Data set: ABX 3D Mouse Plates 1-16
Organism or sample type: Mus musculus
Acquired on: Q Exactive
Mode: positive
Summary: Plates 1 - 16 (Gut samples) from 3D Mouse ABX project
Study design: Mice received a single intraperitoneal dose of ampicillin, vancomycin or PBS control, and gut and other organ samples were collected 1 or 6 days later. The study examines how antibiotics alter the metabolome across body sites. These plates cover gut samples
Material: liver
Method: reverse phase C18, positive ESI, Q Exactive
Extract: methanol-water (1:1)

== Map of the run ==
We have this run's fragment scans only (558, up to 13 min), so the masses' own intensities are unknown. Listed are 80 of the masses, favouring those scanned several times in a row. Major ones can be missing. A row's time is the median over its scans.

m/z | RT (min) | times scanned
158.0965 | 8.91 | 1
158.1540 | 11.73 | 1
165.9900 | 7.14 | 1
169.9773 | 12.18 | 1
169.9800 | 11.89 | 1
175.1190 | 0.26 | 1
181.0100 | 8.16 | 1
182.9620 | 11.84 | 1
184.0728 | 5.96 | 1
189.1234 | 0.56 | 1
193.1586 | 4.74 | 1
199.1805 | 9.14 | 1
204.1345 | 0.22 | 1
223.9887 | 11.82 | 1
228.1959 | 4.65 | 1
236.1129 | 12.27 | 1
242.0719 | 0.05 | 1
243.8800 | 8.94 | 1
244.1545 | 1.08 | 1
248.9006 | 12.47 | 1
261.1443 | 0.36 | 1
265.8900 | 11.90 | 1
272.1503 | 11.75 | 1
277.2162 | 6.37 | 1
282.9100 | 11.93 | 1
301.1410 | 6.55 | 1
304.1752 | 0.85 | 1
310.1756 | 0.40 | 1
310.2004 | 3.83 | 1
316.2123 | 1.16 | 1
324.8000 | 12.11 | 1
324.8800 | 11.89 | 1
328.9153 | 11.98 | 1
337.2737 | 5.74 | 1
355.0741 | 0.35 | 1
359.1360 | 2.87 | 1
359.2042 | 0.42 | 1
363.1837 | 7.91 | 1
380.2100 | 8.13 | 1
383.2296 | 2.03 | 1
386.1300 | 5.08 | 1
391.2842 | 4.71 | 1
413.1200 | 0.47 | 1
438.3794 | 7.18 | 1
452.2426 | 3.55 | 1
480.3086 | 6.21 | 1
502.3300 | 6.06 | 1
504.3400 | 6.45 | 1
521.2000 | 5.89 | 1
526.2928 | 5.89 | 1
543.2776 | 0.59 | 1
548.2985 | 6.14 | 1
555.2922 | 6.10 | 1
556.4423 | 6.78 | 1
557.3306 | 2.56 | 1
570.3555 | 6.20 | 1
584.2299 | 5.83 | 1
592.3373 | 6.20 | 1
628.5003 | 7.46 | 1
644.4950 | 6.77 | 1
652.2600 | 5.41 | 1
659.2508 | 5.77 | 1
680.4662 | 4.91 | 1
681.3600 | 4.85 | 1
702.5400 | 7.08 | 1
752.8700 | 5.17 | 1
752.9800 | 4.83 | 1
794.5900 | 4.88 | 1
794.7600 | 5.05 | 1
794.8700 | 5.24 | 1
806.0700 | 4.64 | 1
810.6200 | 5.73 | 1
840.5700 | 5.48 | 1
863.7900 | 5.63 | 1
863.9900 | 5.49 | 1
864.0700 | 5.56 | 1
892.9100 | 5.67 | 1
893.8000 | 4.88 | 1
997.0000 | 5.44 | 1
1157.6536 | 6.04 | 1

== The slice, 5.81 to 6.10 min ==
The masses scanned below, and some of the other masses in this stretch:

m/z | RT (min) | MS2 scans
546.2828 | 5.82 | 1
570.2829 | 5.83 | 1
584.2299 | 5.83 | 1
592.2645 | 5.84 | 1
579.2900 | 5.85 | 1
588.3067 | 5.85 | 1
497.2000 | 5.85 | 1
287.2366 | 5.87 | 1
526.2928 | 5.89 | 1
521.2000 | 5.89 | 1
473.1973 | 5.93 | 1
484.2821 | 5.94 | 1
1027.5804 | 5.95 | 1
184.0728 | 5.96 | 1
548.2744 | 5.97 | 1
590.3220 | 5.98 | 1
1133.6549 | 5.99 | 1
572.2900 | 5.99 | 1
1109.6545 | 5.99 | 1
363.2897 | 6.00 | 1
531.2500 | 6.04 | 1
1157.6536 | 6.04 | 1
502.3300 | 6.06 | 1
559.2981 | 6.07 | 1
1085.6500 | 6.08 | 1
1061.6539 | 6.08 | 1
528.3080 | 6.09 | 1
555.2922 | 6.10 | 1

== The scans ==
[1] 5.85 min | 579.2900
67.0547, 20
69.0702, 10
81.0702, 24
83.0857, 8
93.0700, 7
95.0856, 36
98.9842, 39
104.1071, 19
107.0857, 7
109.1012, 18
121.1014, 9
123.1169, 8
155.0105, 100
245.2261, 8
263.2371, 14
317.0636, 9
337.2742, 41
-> Tentative composition C27H48O11P+. Estimated probability 0.81. Class: Glycerophospholipids.
Fragment ions: 67.0547 C5H7+; 69.0702 C5H9+; 81.0702 C6H9+; 83.0857 C6H11+; 93.0700 C7H9+; 95.0856 C7H11+; 98.9842 H4O4P+; 107.0857 C8H11+; 109.1012 C8H13+; 121.1014 C9H13+; 123.1169 C9H15+; 155.0105 C3H8O5P+; 245.2261 C18H29+; 263.2371 C18H31O+; 317.0636 C9H18O10P+; 337.2742 C21H37O3+

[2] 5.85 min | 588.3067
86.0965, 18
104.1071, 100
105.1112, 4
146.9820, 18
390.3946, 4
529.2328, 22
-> Neutral losses: C3H9N to 529.2328. Low-mass fragments fit 104.1071 C5H14NO+, 86.0965 C5H12N+.

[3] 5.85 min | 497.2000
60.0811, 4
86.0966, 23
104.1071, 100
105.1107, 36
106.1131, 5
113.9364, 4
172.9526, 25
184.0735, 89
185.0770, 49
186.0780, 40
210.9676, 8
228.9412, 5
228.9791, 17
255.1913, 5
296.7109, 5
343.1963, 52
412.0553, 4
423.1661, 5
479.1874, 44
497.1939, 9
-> Low-mass fragments fit 104.1071 C5H14NO+, 86.0966 C5H12N+.

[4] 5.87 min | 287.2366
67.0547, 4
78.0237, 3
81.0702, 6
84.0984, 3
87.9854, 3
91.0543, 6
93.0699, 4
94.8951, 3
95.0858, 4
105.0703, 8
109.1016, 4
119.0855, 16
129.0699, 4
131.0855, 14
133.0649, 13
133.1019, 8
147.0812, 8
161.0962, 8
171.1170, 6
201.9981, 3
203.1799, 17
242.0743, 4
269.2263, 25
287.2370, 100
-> A weak lead: FA 20:4, C20H32O2, [M+H-H2O]+. Estimated probability 0.55.
Fragment ions: 67.0547 C5H7+; 81.0702 C6H9+; 91.0543 C7H7+; 93.0699 C7H9+; 95.0858 C7H11+; 105.0703 C8H9+; 109.1016 C8H13+; 119.0855 C9H11+; 129.0699 C10H9+; 131.0855 C10H11+; 133.0649 C9H9O+; 133.1019 C10H13+; 147.0812 C10H11O+; 161.0962 C11H13O+; 171.1170 C13H15+; 203.1799 C15H23+ (C5H8O lost); 269.2263 C20H29+ (H2O lost); 287.2370 C20H31O+ (precursor)

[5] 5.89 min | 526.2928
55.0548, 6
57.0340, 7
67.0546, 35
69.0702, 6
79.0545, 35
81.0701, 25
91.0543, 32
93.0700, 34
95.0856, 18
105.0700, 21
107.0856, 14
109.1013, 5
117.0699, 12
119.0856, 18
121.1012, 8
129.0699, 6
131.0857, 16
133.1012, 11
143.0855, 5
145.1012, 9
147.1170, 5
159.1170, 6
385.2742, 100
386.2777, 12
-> Level 3: LPE 22:6 | C27H44NO7P | [M+H]+. The chain is known only by its carbons and double bonds.
Fragment ions: 55.0548 C4H7+; 57.0340 C3H5O+; 67.0546 C5H7+; 69.0702 C5H9+; 79.0545 C6H7+; 81.0701 C6H9+; 91.0543 C7H7+; 93.0700 C7H9+; 95.0856 C7H11+; 105.0700 C8H9+; 107.0856 C8H11+; 109.1013 C8H13+; 117.0699 C9H9+; 119.0856 C9H11+; 121.1012 C9H13+; 129.0699 C10H9+; 131.0857 C10H11+; 133.1012 C10H13+; 143.0855 C11H11+; 145.1012 C11H13+; 147.1170 C11H15+; 159.1170 C12H15+; 385.2742 C25H37O3+

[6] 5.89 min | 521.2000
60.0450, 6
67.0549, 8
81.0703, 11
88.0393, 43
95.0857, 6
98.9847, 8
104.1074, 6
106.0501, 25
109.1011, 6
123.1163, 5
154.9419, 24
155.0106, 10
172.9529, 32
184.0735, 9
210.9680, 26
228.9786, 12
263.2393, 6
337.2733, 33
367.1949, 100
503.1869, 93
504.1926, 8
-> Low-mass fragments fit 109.1011 C8H13+, 106.0501 C3H8NO3+, 104.1074 C5H14NO+, 95.0857 C7H11+, 88.0393 C3H6NO2+, 81.0703 C6H9+, 67.0549 C5H7+, 60.0450 C2H6NO+.

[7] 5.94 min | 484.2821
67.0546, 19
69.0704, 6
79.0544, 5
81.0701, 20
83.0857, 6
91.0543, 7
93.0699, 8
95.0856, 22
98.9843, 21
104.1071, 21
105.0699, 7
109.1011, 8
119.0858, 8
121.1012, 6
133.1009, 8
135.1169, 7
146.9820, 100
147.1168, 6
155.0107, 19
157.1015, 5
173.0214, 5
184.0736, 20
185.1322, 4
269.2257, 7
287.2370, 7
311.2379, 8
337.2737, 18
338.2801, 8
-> A weak lead: LPE O-18:3, C23H44NO6P, [M+Na]+. A better scan would help confirm this. Estimated probability 0.54.
Fragment ions: 67.0546 C5H7+; 69.0704 C5H9+; 79.0544 C6H7+; 81.0701 C6H9+; 83.0857 C6H11+; 91.0543 C7H7+; 93.0699 C7H9+; 95.0856 C7H11+; 104.1071 C5H14NO+; 105.0699 C8H9+; 109.1011 C8H13+; 119.0858 C9H11+; 121.1012 C9H13+; 133.1009 C10H13+; 135.1169 C10H15+; 146.9820 C2H5NaO4P+; 147.1168 C11H15+; 157.1015 C12H13+; 185.1322 C14H17+; 269.2257 C20H29+; 287.2370 C20H31O+; 311.2379 C22H31O+; 337.2737 C21H37O3+

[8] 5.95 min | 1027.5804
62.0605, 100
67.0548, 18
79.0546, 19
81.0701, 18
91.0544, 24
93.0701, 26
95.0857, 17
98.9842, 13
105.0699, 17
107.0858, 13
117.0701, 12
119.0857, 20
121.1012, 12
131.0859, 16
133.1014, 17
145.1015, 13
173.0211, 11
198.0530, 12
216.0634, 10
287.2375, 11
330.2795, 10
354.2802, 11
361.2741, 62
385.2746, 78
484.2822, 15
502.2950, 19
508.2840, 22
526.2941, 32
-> Low-mass fragments fit 145.1015 C11H13+, 133.1014 C10H13+, 131.0859 C10H11+, 121.1012 C9H13+, 119.0857 C9H11+, 117.0701 C9H9+, 107.0858 C8H11+, 105.0699 C8H9+, 95.0857 C7H11+, 93.0701 C7H9+, 91.0544 C7H7+, 81.0701 C6H9+, 79.0546 C6H7+, 67.0548 C5H7+, 62.0605 C2H8NO+.

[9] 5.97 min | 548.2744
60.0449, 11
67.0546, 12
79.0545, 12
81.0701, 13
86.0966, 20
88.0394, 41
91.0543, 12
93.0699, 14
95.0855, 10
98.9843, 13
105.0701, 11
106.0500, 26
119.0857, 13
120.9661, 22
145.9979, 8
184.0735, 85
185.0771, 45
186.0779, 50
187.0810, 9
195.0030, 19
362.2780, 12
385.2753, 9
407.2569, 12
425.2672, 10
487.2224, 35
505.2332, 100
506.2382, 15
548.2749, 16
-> Appears at about the same time as scan 5, and the two masses fit one molecule, C27H44NO7P, as [M+H]+ there and [M+Na]+ here. That would make the ion C27H44NNaO7P+.
Fragment ions: 60.0449 C2H6NO+; 67.0546 C5H7+; 79.0545 C6H7+; 81.0701 C6H9+; 86.0966 C5H12N+; 88.0394 C3H6NO2+; 91.0543 C7H7+; 93.0699 C7H9+; 95.0855 C7H11+; 105.0701 C8H9+; 106.0500 C3H8NO3+; 119.0857 C9H11+; 145.9979 C2H6NNaO3P+; 195.0030 C3H9NaO6P+; 385.2753 C25H37O3+; 487.2224 C25H37NaO6P+ (C2H7NO lost); 505.2332 C25H39NaO7P+ (C2H5N lost); 548.2749 C27H44NNaO7P+ (precursor)

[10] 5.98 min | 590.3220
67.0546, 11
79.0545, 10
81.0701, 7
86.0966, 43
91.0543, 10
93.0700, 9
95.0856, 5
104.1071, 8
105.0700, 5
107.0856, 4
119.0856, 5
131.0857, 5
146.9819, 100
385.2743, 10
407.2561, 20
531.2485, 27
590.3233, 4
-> A weak lead: LPC 22:6, C30H50NO7P, [M+Na]+. Estimated probability 0.60.
Fragment ions: 67.0546 C5H7+; 79.0545 C6H7+; 81.0701 C6H9+; 86.0966 C5H12N+; 91.0543 C7H7+; 93.0700 C7H9+; 95.0856 C7H11+; 104.1071 C5H14NO+; 105.0700 C8H9+; 107.0856 C8H11+; 119.0856 C9H11+; 131.0857 C10H11+; 146.9819 C2H5NaO4P+; 385.2743 C25H37O3+; 531.2485 C27H41NaO7P+ (C3H9N lost); 590.3233 C30H50NNaO7P+ (precursor)

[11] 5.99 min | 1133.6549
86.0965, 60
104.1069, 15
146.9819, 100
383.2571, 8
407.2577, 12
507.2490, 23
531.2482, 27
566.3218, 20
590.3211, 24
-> Low-mass fragments fit 104.1069 C5H14NO+, 86.0965 C5H12N+.

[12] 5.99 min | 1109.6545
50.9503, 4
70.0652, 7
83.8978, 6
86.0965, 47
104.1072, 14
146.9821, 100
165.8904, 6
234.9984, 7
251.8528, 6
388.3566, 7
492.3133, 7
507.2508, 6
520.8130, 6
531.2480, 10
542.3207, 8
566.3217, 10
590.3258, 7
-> Tentative composition C56H100N2NaO14P2+. Estimated probability 0.85.
Fragment ions: 70.0652 C4H8N+; 86.0965 C5H12N+; 104.1072 C5H14NO+; 146.9821 C2H5NaO4P+

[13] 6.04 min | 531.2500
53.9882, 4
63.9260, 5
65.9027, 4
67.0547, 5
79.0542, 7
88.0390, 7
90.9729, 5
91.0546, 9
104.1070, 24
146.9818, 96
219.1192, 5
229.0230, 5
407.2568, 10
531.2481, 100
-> Low-mass fragments fit 104.1070 C5H14NO+, 91.0546 C7H7+, 88.0390 C3H6NO2+, 79.0542 C6H7+, 67.0547 C5H7+.

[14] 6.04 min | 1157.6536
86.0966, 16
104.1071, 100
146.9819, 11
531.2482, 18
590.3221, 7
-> Tentative composition C60H100N2NaO14P2+. Estimated probability 0.82.
Fragment ions: 86.0966 C5H12N+; 104.1071 C5H14NO+; 146.9819 C2H5NaO4P+

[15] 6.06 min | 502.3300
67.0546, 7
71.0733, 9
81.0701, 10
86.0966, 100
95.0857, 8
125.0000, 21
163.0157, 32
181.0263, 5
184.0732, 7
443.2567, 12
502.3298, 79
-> Likely formula C26H48NO6P ([M+H]+, ion C26H49NO6P+). Estimated probability 0.73. Class: Glycerophospholipids.
Fragment ions: 67.0546 C5H7+; 81.0701 C6H9+; 86.0966 C5H12N+; 95.0857 C7H11+; 125.0000 C2H6O4P+; 163.0157 C5H8O4P+; 181.0263 C5H10O5P+; 184.0732 C5H15NO4P+; 443.2567 C23H40O6P+ (C3H9N lost); 502.3298 C26H49NO6P+ (precursor)

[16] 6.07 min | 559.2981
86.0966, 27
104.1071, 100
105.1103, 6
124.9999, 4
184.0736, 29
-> Low-mass fragments fit 104.1071 C5H14NO+, 86.0966 C5H12N+.

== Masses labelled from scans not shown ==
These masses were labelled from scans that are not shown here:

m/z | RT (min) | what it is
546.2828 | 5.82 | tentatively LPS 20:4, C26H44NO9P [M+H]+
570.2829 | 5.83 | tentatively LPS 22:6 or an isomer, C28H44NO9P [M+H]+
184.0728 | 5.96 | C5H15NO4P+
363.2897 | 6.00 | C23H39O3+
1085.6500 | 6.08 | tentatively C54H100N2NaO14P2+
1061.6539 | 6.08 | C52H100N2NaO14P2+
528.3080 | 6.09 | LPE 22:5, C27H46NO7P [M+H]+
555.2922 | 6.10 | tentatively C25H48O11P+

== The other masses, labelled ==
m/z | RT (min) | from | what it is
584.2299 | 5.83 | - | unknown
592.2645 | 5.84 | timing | probably [M+Na]+ of the molecule that gives 570.2829 (tentatively LPS 22:6 or an isomer)
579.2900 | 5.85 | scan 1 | tentatively C27H48O11P+
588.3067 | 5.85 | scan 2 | unknown
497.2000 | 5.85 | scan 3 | unknown
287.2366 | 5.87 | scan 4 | tentatively FA 20:4, C20H32O2 [M+H-H2O]+
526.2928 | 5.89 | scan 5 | LPE 22:6, C27H44NO7P [M+H]+
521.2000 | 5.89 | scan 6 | unknown
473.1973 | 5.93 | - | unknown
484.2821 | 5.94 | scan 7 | tentatively LPE O-18:3, C23H44NO6P [M+Na]+
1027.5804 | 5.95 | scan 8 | unknown
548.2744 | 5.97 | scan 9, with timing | probably [M+Na]+ of the molecule that gives 526.2928 (LPE 22:6)
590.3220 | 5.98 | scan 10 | tentatively LPC 22:6, C30H50NO7P [M+Na]+
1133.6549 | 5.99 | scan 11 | unknown
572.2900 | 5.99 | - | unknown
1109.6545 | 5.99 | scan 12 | tentatively C56H100N2NaO14P2+
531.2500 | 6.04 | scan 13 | unknown
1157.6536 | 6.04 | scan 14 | tentatively C60H100N2NaO14P2+
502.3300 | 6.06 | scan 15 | probably C26H48NO6P [M+H]+
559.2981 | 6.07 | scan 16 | unknown

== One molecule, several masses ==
- At 5.83 min, 2 masses probably come from one molecule, tentatively LPS 22:6 or an isomer (C28H44NO9P): 570.2829 [M+H]+ and 592.2645 [M+Na]+.
- At 5.89 min, 2 masses probably come from one molecule, LPE 22:6 (C27H44NO7P): 526.2928 [M+H]+ and 548.2744 [M+Na]+.